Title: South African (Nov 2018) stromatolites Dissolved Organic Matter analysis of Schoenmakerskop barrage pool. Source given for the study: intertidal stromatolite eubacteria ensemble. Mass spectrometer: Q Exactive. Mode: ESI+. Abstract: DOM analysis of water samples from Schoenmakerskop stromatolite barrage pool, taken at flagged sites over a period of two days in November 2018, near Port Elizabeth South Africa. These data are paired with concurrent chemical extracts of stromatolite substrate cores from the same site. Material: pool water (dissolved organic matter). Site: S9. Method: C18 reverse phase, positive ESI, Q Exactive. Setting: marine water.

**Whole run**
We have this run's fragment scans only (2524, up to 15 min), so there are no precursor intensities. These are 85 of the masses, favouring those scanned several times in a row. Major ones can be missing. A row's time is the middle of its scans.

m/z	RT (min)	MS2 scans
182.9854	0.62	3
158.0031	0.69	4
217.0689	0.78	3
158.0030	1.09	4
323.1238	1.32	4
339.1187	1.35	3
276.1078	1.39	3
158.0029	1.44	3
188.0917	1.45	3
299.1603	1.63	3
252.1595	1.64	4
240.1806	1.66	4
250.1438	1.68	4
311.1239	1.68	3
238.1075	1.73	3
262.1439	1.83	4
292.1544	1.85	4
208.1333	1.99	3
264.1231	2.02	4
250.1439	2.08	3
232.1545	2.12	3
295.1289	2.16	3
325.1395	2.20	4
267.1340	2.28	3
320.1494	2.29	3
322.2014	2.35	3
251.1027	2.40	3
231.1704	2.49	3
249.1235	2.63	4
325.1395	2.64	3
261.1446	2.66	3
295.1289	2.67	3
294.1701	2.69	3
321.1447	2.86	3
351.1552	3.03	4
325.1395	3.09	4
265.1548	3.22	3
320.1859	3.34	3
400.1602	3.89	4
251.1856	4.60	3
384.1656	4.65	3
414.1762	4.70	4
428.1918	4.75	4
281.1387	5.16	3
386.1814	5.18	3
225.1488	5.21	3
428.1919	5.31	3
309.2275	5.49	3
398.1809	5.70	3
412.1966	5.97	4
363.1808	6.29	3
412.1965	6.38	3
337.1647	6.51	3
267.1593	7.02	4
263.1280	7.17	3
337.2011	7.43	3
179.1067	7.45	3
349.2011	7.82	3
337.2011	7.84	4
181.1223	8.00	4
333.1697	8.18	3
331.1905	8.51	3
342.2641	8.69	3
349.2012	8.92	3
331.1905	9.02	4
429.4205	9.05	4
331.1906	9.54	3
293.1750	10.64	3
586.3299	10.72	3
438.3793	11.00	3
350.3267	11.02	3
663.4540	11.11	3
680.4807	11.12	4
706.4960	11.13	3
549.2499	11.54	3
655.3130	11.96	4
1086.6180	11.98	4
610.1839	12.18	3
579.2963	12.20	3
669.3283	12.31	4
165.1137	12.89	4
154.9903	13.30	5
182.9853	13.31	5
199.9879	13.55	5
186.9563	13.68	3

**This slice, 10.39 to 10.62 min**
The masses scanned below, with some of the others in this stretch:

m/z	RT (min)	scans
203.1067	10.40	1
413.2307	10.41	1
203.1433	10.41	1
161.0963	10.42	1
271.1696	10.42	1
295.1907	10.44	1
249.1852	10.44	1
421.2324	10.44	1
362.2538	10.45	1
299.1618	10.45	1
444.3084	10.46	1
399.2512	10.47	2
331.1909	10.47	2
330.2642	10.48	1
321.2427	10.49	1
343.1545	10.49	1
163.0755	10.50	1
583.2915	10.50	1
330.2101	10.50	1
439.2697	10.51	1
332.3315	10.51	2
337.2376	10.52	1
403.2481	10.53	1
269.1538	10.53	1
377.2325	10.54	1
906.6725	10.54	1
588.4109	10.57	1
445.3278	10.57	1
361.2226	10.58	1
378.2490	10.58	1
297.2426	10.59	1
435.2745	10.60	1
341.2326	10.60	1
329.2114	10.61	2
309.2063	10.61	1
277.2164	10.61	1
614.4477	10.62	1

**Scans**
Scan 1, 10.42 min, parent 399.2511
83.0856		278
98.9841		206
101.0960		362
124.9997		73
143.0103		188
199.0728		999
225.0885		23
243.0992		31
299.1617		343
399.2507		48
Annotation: [M+H]+, C18H39O7P, CCCCOCCOP(=O)(OCCOCCCC)OCCOCCCC, Tri(butoxyethyl)phosphate [level 2].
Peaks:
- m/z 399.2507 C18H40O7P+ (precursor)
- m/z 299.1617 C12H28O6P+ from *OP(=O)(OCCOCCCC)OCCOCCCC
- m/z 243.0992 C8H20O6P+ loss of C10H20O
- m/z 225.0885 C8H18O5P+ loss of C10H22O2
- m/z 199.0728 C6H16O5P+
- m/z 143.0103 C2H8O5P+
- m/z 124.9997 C2H6O4P+
- m/z 101.0960 C6H13O+ from *CCOCCCC
- m/z 98.9841 H4O4P+
- m/z 83.0856 C6H11+

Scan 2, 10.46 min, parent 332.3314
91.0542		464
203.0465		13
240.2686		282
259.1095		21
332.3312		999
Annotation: Benzyl-dimethyl-tetradecylammonium, CCCCCCCCCCCCCC[N+](C)(C)Cc1ccccc1 or a close isomer (C23H42N, [M]+). Estimated probability 0.98. Likely class: Benzene and substituted derivatives.
Peaks:
- m/z 332.3312 C23H42N+ (precursor)
- m/z 240.2686 C16H34N+ loss of C7H8
- m/z 91.0542 C7H7+

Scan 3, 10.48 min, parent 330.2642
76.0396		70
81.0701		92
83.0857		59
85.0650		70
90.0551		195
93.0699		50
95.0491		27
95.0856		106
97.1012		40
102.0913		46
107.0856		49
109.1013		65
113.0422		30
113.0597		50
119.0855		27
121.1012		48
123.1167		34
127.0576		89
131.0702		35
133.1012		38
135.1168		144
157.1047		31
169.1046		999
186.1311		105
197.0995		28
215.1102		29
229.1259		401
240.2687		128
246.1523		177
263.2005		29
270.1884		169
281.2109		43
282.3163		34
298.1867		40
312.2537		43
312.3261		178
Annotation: Best ion formula, uncertain: C18H36NO4+. Much of the strong signal is not assigned to this ion.

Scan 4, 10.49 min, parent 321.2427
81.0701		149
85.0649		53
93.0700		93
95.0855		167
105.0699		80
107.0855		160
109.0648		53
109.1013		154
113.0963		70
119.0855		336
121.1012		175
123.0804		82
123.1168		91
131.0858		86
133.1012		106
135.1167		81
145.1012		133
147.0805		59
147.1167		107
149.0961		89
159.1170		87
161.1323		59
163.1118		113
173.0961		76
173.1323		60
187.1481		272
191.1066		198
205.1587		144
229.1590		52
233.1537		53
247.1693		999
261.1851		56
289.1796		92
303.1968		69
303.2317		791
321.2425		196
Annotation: C20H33O3+; most likely C20H32O3 as [M+H]+. No structure assigned. Estimated probability 0.90.
Peaks:
- m/z 321.2425 C20H33O3+ (precursor)
- m/z 303.2317 C20H31O2+ loss of H2O
- m/z 261.1851 C17H25O2+ loss of C3H8O
- m/z 247.1693 C16H23O2+ loss of C4H10O
- m/z 233.1537 C15H21O2+ loss of C5H12O
- m/z 205.1587 C14H21O+ loss of C6H12O2
- m/z 191.1066 C12H15O2+ loss of C8H18O
- m/z 187.1481 C14H19+ loss of C6H14O3
- m/z 173.1323 C13H17+ loss of C7H16O3
- m/z 173.0961 C12H13O+
- m/z 163.1118 C11H15O+ loss of C9H18O2
- m/z 161.1323 C12H17+ loss of C8H16O3
- m/z 159.1170 C12H15+ loss of C8H18O3
- m/z 149.0961 C10H13O+ loss of C10H20O2
- m/z 147.1167 C11H15+ loss of C9H18O3
- m/z 147.0805 C10H11O+ loss of C10H22O2
- m/z 145.1012 C11H13+ loss of C9H20O3
- m/z 135.1167 C10H15+ loss of C10H18O3
- m/z 133.1012 C10H13+ loss of C10H20O3
- m/z 131.0858 C10H11+ loss of C10H22O3
- m/z 123.1168 C9H15+ loss of C11H18O3
- m/z 123.0804 C8H11O+ loss of C12H22O2
- m/z 121.1012 C9H13+
- m/z 119.0855 C9H11+
- m/z 113.0963 C7H13O+
- m/z 109.1013 C8H13+
- m/z 109.0648 C7H9O+
- m/z 107.0855 C8H11+
- m/z 105.0699 C8H9+
- m/z 95.0855 C7H11+
- m/z 93.0700 C7H9+
- m/z 85.0649 C5H9O+
- m/z 81.0701 C6H9+

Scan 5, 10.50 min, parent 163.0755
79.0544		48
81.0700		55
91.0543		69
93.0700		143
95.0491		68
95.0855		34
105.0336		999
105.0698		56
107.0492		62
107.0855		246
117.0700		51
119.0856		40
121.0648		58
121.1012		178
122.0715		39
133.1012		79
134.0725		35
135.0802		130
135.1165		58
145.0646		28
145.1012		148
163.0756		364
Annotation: Ion formula C10H11O2+; adduct and structure open. Possibly formed in the source. Estimated probability 1.00.
Peaks:
- m/z 163.0756 C10H11O2+ (precursor)
- m/z 135.0802 C9H11O+ loss of CO
- m/z 121.0648 C8H9O+ loss of C2H2O
- m/z 117.0700 C9H9+ loss of CH2O2
- m/z 107.0855 C8H11+ loss of C2O2
- m/z 107.0492 C7H7O+ loss of C3H4O
- m/z 105.0698 C8H9+ loss of C2H2O2
- m/z 105.0336 C7H5O+ loss of C3H6O
- m/z 95.0491 C6H7O+ loss of C4H4O
- m/z 93.0700 C7H9+ loss of C3H2O2
- m/z 91.0543 C7H7+ loss of C3H4O2
- m/z 81.0700 C6H9+ loss of C4H2O2
- m/z 79.0544 C6H7+ loss of C4H4O2

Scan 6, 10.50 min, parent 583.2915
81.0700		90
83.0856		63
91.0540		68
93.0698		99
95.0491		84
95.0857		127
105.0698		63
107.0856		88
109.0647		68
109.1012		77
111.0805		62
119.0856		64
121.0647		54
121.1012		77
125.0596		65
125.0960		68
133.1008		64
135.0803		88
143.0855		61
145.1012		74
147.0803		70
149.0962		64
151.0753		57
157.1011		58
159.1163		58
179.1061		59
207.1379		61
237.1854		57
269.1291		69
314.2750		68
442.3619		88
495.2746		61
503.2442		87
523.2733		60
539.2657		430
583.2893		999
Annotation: Fragments with one fitting formula: 157.1011 C12H13+, 151.0753 C9H11O2+, 149.0962 C10H13O+, 145.1012 C11H13+, 143.0855 C11H11+, 135.0803 C9H11O+, 133.1008 C10H13+, 125.0960 C8H13O+, 125.0596 C7H9O2+, 121.1012 C9H13+, 121.0647 C8H9O+, 119.0856 C9H11+, 111.0805 C7H11O+, 109.1012 C8H13+, 109.0647 C7H9O+, 107.0856 C8H11+, 105.0698 C8H9+, 95.0857 C7H11+, 95.0491 C6H7O+, 93.0698 C7H9+, 91.0540 C7H7+, 83.0856 C6H11+, 81.0700 C6H9+. Possible markers: 91.0540 (benzyl or tropylium). Tentative formulas, best first: C34H39N4O5+, score 0.22.

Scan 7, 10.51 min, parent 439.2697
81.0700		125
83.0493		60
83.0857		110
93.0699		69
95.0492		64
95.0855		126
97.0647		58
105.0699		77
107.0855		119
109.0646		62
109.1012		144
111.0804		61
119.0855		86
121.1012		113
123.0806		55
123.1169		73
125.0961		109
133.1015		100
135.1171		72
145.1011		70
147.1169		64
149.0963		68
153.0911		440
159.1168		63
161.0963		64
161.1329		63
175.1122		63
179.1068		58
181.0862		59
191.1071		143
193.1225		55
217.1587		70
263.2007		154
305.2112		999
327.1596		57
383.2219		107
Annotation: Ion formula C24H39O7+; adduct and structure open. Estimated probability 0.95.
Peaks:
- m/z 305.2112 C19H29O3+ loss of C5H10O4
- m/z 263.2007 C17H27O2+ loss of C7H12O5
- m/z 217.1587 C15H21O+
- m/z 193.1225 C12H17O2+
- m/z 191.1071 C12H15O2+
- m/z 181.0862 C10H13O3+
- m/z 179.1068 C11H15O2+
- m/z 175.1122 C12H15O+
- m/z 161.1329 C12H17+
- m/z 161.0963 C11H13O+
- m/z 159.1168 C12H15+
- m/z 153.0911 C9H13O2+
- m/z 149.0963 C10H13O+
- m/z 147.1169 C11H15+
- m/z 145.1011 C11H13+
- m/z 135.1171 C10H15+
- m/z 133.1015 C10H13+
- m/z 125.0961 C8H13O+
- m/z 123.1169 C9H15+
- m/z 123.0806 C8H11O+
- m/z 121.1012 C9H13+
- m/z 119.0855 C9H11+
- m/z 111.0804 C7H11O+
- m/z 109.1012 C8H13+
- m/z 109.0646 C7H9O+
- m/z 107.0855 C8H11+
- m/z 105.0699 C8H9+
- m/z 97.0647 C6H9O+
- m/z 95.0855 C7H11+
- m/z 95.0492 C6H7O+
- m/z 93.0699 C7H9+
- m/z 83.0857 C6H11+
- m/z 83.0493 C5H7O+
- m/z 81.0700 C6H9+

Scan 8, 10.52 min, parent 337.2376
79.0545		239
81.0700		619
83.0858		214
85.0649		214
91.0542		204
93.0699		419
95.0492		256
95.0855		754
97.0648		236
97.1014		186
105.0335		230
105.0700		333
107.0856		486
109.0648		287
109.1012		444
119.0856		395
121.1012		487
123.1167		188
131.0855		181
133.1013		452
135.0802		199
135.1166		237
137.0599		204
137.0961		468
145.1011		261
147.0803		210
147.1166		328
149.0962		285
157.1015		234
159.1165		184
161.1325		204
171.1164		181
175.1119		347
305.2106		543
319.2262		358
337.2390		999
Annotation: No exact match. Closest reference: FA 18:3;O2 ([M+H-H2O]+ 293.2111), shifted by +44.0262 (+C2H4O). 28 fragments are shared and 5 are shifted. Ion formula C20H33O4+. The scaffold is a hypothesis.
Peaks:
- m/z 337.2390 C20H33O4+ (precursor)
- m/z 319.2262 C20H31O3+ loss of H2O
- m/z 175.1119 C12H15O+ loss of C8H18O3
- m/z 159.1165 C12H15+ loss of C8H18O4
- m/z 157.1015 C12H13+
- m/z 149.0962 C10H13O+ loss of C10H20O3
- m/z 147.1166 C11H15+ loss of C9H18O4
- m/z 145.1011 C11H13+ loss of C9H20O4
- m/z 137.0961 C9H13O+
- m/z 135.1166 C10H15+
- m/z 135.0802 C9H11O+
- m/z 133.1013 C10H13+
- m/z 131.0855 C10H11+
- m/z 123.1167 C9H15+
- m/z 121.1012 C9H13+
- m/z 119.0856 C9H11+
- m/z 109.1012 C8H13+
- m/z 109.0648 C7H9O+
- m/z 107.0856 C8H11+
- m/z 105.0700 C8H9+
- m/z 97.1014 C7H13+
- m/z 97.0648 C6H9O+
- m/z 95.0855 C7H11+
- m/z 95.0492 C6H7O+
- m/z 93.0699 C7H9+
- m/z 91.0542 C7H7+
- m/z 85.0649 C5H9O+
- m/z 83.0858 C6H11+
- m/z 81.0700 C6H9+
- m/z 79.0545 C6H7+

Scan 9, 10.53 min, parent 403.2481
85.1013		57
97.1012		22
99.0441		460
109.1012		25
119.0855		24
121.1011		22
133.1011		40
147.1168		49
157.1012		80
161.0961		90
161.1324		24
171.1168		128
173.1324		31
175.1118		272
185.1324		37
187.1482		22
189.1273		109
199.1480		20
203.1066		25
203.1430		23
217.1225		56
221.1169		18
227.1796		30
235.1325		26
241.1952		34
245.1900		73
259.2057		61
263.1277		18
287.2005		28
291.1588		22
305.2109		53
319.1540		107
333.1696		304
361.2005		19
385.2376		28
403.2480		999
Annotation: Ion formula C24H35O5+; adduct and structure open. Estimated probability 1.00.
Peaks:
- m/z 403.2480 C24H35O5+ (precursor)
- m/z 385.2376 C24H33O4+ loss of H2O
- m/z 361.2005 C21H29O5+ loss of C3H6
- m/z 333.1696 C19H25O5+ loss of C5H10
- m/z 319.1540 C18H23O5+ loss of C6H12
- m/z 305.2109 C19H29O3+ loss of C5H6O2
- m/z 291.1588 C17H23O4+ loss of C7H12O
- m/z 287.2005 C19H27O2+ loss of C5H8O3
- m/z 259.2057 C18H27O+ loss of C6H8O4
- m/z 245.1900 C17H25O+ loss of C7H10O4
- m/z 241.1952 C18H25+ loss of C6H10O5
- m/z 235.1325 C14H19O3+ loss of C10H16O2
- m/z 227.1796 C17H23+ loss of C7H12O5
- m/z 217.1225 C14H17O2+ loss of C10H18O3
- m/z 203.1430 C14H19O+
- m/z 203.1066 C13H15O2+
- m/z 199.1480 C15H19+
- m/z 189.1273 C13H17O+
- m/z 187.1482 C14H19+
- m/z 185.1324 C14H17+
- m/z 175.1118 C12H15O+
- m/z 173.1324 C13H17+
- m/z 171.1168 C13H15+
- m/z 161.1324 C12H17+
- m/z 161.0961 C11H13O+
- m/z 157.1012 C12H13+
- m/z 147.1168 C11H15+
- m/z 133.1011 C10H13+
- m/z 121.1011 C9H13+
- m/z 119.0855 C9H11+
- m/z 109.1012 C8H13+
- m/z 99.0441 C5H7O2+
- m/z 97.1012 C7H13+
- m/z 85.1013 C6H13+

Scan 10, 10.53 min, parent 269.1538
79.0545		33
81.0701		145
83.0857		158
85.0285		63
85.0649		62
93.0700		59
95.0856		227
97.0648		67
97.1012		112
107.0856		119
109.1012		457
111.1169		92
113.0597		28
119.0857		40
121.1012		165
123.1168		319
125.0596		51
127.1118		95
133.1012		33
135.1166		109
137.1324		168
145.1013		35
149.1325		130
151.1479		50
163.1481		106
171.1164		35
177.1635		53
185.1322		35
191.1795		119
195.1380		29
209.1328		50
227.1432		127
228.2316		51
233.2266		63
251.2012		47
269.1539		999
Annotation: Ion formula C18H21O2+; adduct and structure open. Estimated probability 0.99.
Peaks:
- m/z 269.1539 C18H21O2+ (precursor)
- m/z 227.1432 C16H19O+ loss of C2H2O
- m/z 209.1328 C16H17+ loss of C2H4O2
- m/z 185.1322 C14H17+ loss of C4H4O2
- m/z 171.1164 C13H15+ loss of C5H6O2
- m/z 149.1325 C11H17+ loss of C7H4O2
- m/z 145.1013 C11H13+ loss of C7H8O2
- m/z 137.1324 C10H17+ loss of C8H4O2
- m/z 135.1166 C10H15+ loss of C8H6O2
- m/z 133.1012 C10H13+ loss of C8H8O2
- m/z 127.1118 C8H15O+ loss of C10H6O
- m/z 125.0596 C7H9O2+ loss of C11H12
- m/z 123.1168 C9H15+ loss of C9H6O2
- m/z 121.1012 C9H13+ loss of C9H8O2
- m/z 119.0857 C9H11+ loss of C9H10O2
- m/z 113.0597 C6H9O2+ loss of C12H12
- m/z 111.1169 C8H15+ loss of C10H6O2
- m/z 109.1012 C8H13+ loss of C10H8O2
- m/z 107.0856 C8H11+ loss of C10H10O2
- m/z 97.1012 C7H13+ loss of C11H8O2
- m/z 97.0648 C6H9O+ loss of C12H12O
- m/z 95.0856 C7H11+ loss of C11H10O2
- m/z 93.0700 C7H9+ loss of C11H12O2
- m/z 85.0649 C5H9O+ loss of C13H12O
- m/z 85.0285 C4H5O2+ loss of C14H16
- m/z 83.0857 C6H11+ loss of C12H10O2
- m/z 81.0701 C6H9+ loss of C12H12O2
- m/z 79.0545 C6H7+ loss of C12H14O2

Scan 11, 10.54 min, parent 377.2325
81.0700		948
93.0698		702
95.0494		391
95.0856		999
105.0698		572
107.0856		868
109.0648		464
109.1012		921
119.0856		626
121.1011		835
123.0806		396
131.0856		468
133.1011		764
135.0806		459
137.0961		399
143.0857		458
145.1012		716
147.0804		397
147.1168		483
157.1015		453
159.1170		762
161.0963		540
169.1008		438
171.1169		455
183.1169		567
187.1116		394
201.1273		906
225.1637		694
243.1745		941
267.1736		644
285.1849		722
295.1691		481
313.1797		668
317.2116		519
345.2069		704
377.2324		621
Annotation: Ion formula C22H33O5+; adduct and structure open. Estimated probability 1.00.
Peaks:
- m/z 377.2324 C22H33O5+ (precursor)
- m/z 345.2069 C21H29O4+ loss of CH4O
- m/z 317.2116 C20H29O3+ loss of C2H4O2
- m/z 313.1797 C20H25O3+
- m/z 295.1691 C20H23O2+
- m/z 285.1849 C19H25O2+ loss of C3H8O3
- m/z 267.1736 C19H23O+
- m/z 243.1745 C17H23O+ loss of C5H10O4
- m/z 225.1637 C17H21+ loss of C5H12O5
- m/z 201.1273 C14H17O+ loss of C8H16O4
- m/z 187.1116 C13H15O+ loss of C9H18O4
- m/z 183.1169 C14H15+ loss of C8H18O5
- m/z 171.1169 C13H15+
- m/z 169.1008 C13H13+
- m/z 161.0963 C11H13O+
- m/z 159.1170 C12H15+
- m/z 157.1015 C12H13+
- m/z 147.1168 C11H15+
- m/z 147.0804 C10H11O+
- m/z 145.1012 C11H13+
- m/z 143.0857 C11H11+
- m/z 137.0961 C9H13O+
- m/z 135.0806 C9H11O+
- m/z 133.1011 C10H13+
- m/z 131.0856 C10H11+
- m/z 123.0806 C8H11O+
- m/z 121.1011 C9H13+
- m/z 119.0856 C9H11+
- m/z 109.1012 C8H13+
- m/z 109.0648 C7H9O+
- m/z 107.0856 C8H11+
- m/z 105.0698 C8H9+
- m/z 95.0856 C7H11+
- m/z 95.0494 C6H7O+
- m/z 93.0698 C7H9+
- m/z 81.0700 C6H9+

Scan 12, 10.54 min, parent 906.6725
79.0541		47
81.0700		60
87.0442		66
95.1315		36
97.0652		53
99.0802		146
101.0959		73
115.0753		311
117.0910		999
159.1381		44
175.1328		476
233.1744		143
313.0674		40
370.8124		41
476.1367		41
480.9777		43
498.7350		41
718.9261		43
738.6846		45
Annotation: Likely CC(O)COC(C)COC(C)COC(C)COC(C)COC(C)COC(C)COC(C)COC(C)COC(C)COC(C)COC(C)COC(C)COC(C)COC(C)CO (C45H92O16, [M+NH4]+). Estimated probability 0.76.
Ranked candidates for C45H92O16 [M+NH4]+:
- CC(O)COC(C)COC(C)COC(C)COC(C)COC(C)COC(C)COC(C)COC(C)COC(C)COC(C)COC(C)COC(C)COC(C)COC(C)CO, p=0.76
- other, p=0.24
Peaks:
- m/z 233.1744 C12H25O4+
- m/z 175.1328 C9H19O3+
- m/z 159.1381 C9H19O2+
- m/z 117.0910 C6H13O2+
- m/z 115.0753 C6H11O2+
- m/z 101.0959 C6H13O+
- m/z 99.0802 C6H11O+
- m/z 97.0652 C6H9O+
- m/z 87.0442 C4H7O2+
- m/z 81.0700 C6H9+
- m/z 79.0541 C6H7+

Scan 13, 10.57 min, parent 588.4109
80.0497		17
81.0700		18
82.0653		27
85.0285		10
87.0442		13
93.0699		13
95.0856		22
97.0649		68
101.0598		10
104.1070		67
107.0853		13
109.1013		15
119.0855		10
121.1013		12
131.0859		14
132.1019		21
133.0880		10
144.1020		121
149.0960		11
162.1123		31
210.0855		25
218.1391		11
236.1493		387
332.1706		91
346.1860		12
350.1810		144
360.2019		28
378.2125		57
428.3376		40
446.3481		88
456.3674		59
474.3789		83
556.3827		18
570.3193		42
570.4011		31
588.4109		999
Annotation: Best ion formula, uncertain: C31H58NO9+. Estimated probability 0.84.
Peaks:
- m/z 588.4109 C31H58NO9+ (precursor)
- m/z 570.4011 C31H56NO8+ loss of H2O
- m/z 556.3827 C30H54NO8+ loss of CH4O
- m/z 474.3789 C26H52NO6+ loss of C5H6O3
- m/z 456.3674 C26H50NO5+ loss of C5H8O4
- m/z 446.3481 C24H48NO6+ loss of C7H10O3
- m/z 428.3376 C24H46NO5+ loss of C7H12O4
- m/z 378.2125 C17H32NO8+
- m/z 360.2019 C17H30NO7+
- m/z 350.1810 C15H28NO8+
- m/z 332.1706 C15H26NO7+
- m/z 236.1493 C10H22NO5+
- m/z 162.1123 C7H16NO3+
- m/z 144.1020 C7H14NO2+
- m/z 132.1019 C6H14NO2+
- m/z 104.1070 C5H14NO+
- m/z 97.0649 C6H9O+
- m/z 95.0856 C7H11+
- m/z 82.0653 C5H8N+
- m/z 81.0700 C6H9+
- m/z 80.0497 C5H6N+

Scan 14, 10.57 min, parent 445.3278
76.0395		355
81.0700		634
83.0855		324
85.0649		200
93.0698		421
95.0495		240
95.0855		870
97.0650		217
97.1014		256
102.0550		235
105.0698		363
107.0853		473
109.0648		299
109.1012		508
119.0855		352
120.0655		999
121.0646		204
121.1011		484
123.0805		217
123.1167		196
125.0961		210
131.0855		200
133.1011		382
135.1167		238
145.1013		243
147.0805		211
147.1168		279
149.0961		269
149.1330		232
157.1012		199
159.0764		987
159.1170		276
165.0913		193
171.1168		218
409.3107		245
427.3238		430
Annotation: Tentative formulas, best first: C23H45N2O6+, score 0.57. The first would be C23H44N2O6 as [M+H]+. Assuming C23H45N2O6+: fragment formulas: 171.1168 C13H15+, 165.0913 C10H13O2+, 159.1170 C12H15+, 159.0764 C6H11N2O3+, 157.1012 C12H13+, 149.1330 C11H17+, 149.0961 C10H13O+, 147.1168 C11H15+, 147.0805 C10H11O+, 145.1013 C11H13+, 135.1167 C10H15+, 133.1011 C10H13+, 131.0855 C10H11+, 125.0961 C8H13O+, 123.1167 C9H15+, 123.0805 C8H11O+, 121.1011 C9H13+, 121.0646 C8H9O+, 120.0655 C4H10NO3+, 119.0855 C9H11+, 109.1012 C8H13+, 109.0648 C7H9O+, 107.0853 C8H11+, 105.0698 C8H9+, 102.0550 C4H8NO2+, 97.1014 C7H13+, 97.0650 C6H9O+, 95.0855 C7H11+, 95.0495 C6H7O+, 93.0698 C7H9+, 85.0649 C5H9O+, 83.0855 C6H11+, 81.0700 C6H9+, 76.0395 C2H6NO2+.

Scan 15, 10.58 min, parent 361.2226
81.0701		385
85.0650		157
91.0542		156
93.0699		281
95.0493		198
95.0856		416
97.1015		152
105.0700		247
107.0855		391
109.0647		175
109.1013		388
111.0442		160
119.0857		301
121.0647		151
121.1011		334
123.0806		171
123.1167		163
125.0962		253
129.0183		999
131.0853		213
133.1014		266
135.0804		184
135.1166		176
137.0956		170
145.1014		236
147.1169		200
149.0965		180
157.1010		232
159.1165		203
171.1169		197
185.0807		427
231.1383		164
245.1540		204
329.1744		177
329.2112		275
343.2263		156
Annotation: C18H33O7+; most likely C18H32O7 as [M+H]+. No structure assigned. Estimated probability 0.93.
Peaks:
- m/z 245.1540 C16H21O2+
- m/z 231.1383 C15H19O2+
- m/z 185.0807 C9H13O4+ loss of C9H20O3
- m/z 171.1169 C13H15+
- m/z 159.1165 C12H15+
- m/z 157.1010 C12H13+
- m/z 149.0965 C10H13O+
- m/z 147.1169 C11H15+
- m/z 145.1014 C11H13+
- m/z 137.0956 C9H13O+
- m/z 135.1166 C10H15+
- m/z 135.0804 C9H11O+
- m/z 133.1014 C10H13+
- m/z 131.0853 C10H11+
- m/z 129.0183 C5H5O4+
- m/z 125.0962 C8H13O+
- m/z 123.1167 C9H15+
- m/z 123.0806 C8H11O+
- m/z 121.1011 C9H13+
- m/z 121.0647 C8H9O+
- m/z 119.0857 C9H11+
- m/z 111.0442 C6H7O2+
- m/z 109.1013 C8H13+
- m/z 109.0647 C7H9O+
- m/z 107.0855 C8H11+
- m/z 105.0700 C8H9+
- m/z 97.1015 C7H13+
- m/z 95.0856 C7H11+
- m/z 95.0493 C6H7O+
- m/z 93.0699 C7H9+
- m/z 91.0542 C7H7+
- m/z 85.0650 C5H9O+
- m/z 81.0701 C6H9+

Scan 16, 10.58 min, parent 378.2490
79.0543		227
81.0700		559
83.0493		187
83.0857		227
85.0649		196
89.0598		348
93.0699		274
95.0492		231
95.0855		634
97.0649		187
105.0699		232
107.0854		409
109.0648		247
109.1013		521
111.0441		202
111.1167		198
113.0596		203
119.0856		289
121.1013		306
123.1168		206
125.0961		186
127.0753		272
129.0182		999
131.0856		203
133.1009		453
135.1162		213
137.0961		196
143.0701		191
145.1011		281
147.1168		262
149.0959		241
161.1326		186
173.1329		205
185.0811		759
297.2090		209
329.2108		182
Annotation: Elutes with scan 15, and together they fit one molecule, C18H32O7, as [M+H]+ there and [M+NH4]+ here. That would make the ion C18H36NO7+.
Peaks:
- m/z 185.0811 C9H13O4+
- m/z 173.1329 C13H17+
- m/z 161.1326 C12H17+
- m/z 149.0959 C10H13O+
- m/z 147.1168 C11H15+
- m/z 145.1011 C11H13+
- m/z 143.0701 C7H11O3+
- m/z 137.0961 C9H13O+
- m/z 135.1162 C10H15+
- m/z 133.1009 C10H13+
- m/z 131.0856 C10H11+
- m/z 129.0182 C5H5O4+
- m/z 127.0753 C7H11O2+
- m/z 125.0961 C8H13O+
- m/z 123.1168 C9H15+
- m/z 121.1013 C9H13+
- m/z 119.0856 C9H11+
- m/z 113.0596 C6H9O2+
- m/z 111.1167 C8H15+
- m/z 111.0441 C6H7O2+
- m/z 109.1013 C8H13+
- m/z 109.0648 C7H9O+
- m/z 107.0854 C8H11+
- m/z 105.0699 C8H9+
- m/z 97.0649 C6H9O+
- m/z 95.0855 C7H11+
- m/z 95.0492 C6H7O+
- m/z 93.0699 C7H9+
- m/z 89.0598 C4H9O2+
- m/z 85.0649 C5H9O+
- m/z 83.0857 C6H11+
- m/z 83.0493 C5H7O+
- m/z 81.0700 C6H9+
- m/z 79.0543 C6H7+

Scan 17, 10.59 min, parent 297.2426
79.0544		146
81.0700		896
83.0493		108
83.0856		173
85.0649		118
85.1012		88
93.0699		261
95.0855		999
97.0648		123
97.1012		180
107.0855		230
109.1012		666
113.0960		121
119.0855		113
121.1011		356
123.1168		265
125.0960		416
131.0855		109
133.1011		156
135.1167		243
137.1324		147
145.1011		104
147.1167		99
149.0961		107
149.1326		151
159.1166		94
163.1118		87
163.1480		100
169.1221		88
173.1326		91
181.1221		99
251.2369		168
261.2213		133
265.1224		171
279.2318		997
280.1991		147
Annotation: Ion formula C18H33O3+; adduct and structure open. Estimated probability 1.00.
Peaks:
- m/z 279.2318 C18H31O2+ loss of H2O
- m/z 261.2213 C18H29O+ loss of 2 H2O
- m/z 251.2369 C17H31O+ loss of CH2O2
- m/z 181.1221 C11H17O2+ loss of C7H16O
- m/z 169.1221 C10H17O2+ loss of C8H16O
- m/z 163.1480 C12H19+ loss of C6H14O3
- m/z 163.1118 C11H15O+
- m/z 159.1166 C12H15+
- m/z 149.1326 C11H17+ loss of C7H16O3
- m/z 149.0961 C10H13O+
- m/z 147.1167 C11H15+
- m/z 145.1011 C11H13+
- m/z 137.1324 C10H17+ loss of C8H16O3
- m/z 135.1167 C10H15+ loss of C8H18O3
- m/z 133.1011 C10H13+
- m/z 131.0855 C10H11+
- m/z 125.0960 C8H13O+ loss of C10H20O2
- m/z 123.1168 C9H15+ loss of C9H18O3
- m/z 121.1011 C9H13+ loss of C9H20O3
- m/z 119.0855 C9H11+
- m/z 113.0960 C7H13O+ loss of C11H20O2
- m/z 109.1012 C8H13+ loss of C10H20O3
- m/z 107.0855 C8H11+ loss of C10H22O3
- m/z 97.1012 C7H13+
- m/z 97.0648 C6H9O+
- m/z 95.0855 C7H11+
- m/z 93.0699 C7H9+
- m/z 85.1012 C6H13+
- m/z 85.0649 C5H9O+
- m/z 83.0856 C6H11+
- m/z 83.0493 C5H7O+
- m/z 81.0700 C6H9+
- m/z 79.0544 C6H7+

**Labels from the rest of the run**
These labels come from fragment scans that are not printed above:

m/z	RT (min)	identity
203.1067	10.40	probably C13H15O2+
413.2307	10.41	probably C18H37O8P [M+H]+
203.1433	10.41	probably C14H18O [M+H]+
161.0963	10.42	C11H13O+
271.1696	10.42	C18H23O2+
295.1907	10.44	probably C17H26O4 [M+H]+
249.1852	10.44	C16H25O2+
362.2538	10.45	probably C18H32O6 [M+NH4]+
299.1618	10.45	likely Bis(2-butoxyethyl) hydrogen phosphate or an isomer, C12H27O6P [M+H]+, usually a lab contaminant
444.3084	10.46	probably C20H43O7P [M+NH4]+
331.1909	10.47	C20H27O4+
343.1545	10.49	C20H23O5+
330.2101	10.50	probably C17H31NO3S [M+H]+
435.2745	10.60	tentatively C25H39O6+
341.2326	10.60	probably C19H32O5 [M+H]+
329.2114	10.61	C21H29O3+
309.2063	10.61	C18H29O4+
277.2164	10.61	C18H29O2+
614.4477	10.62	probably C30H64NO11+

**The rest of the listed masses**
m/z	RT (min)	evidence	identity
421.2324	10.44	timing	probably [M+Na]+ of the molecule that gives 399.2512 (putatively Tri(butoxyethyl)phosphate), usually a lab contaminant
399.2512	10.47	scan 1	putatively Tri(butoxyethyl)phosphate, C18H39O7P [M+H]+, usually a lab contaminant
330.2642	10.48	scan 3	tentatively C18H36NO4+ (the spectrum may be mixed)
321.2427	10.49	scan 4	probably C20H32O3 [M+H]+
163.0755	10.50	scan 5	C10H11O2+
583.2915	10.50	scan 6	unlabelled
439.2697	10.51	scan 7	C24H39O7+
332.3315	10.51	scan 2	Benzyl-dimethyl-tetradecylammonium or an isomer, C23H42N [M]+, usually a lab contaminant
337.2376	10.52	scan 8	C20H33O4+
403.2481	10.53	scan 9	C24H35O5+
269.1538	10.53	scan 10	C18H21O2+
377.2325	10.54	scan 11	C22H33O5+
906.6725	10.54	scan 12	likely CC(O)COC(C)COC(C)COC(C)COC(C)COC(C)COC(C)COC(C)COC(C)COC(C)COC(C)COC(C)COC(C)COC(C)COC(C)CO, C45H92O16 [M+NH4]+, usually a lab contaminant
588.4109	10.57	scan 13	tentatively C31H58NO9+
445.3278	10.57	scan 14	unlabelled
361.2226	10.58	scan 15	probably C18H32O7 [M+H]+
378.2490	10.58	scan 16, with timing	probably [M+NH4]+ of the molecule that gives 361.2226 (C18H32O7)
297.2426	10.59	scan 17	C18H33O3+

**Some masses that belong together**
- At 10.47 min, 2 masses probably come from one molecule, putatively Tri(butoxyethyl)phosphate (C18H39O7P), usually a lab contaminant: 399.2512 [M+H]+ and 421.2324 [M+Na]+.
- At 10.58 min, 2 masses probably come from one molecule, C18H32O7: 361.2226 [M+H]+ and 378.2490 [M+NH4]+.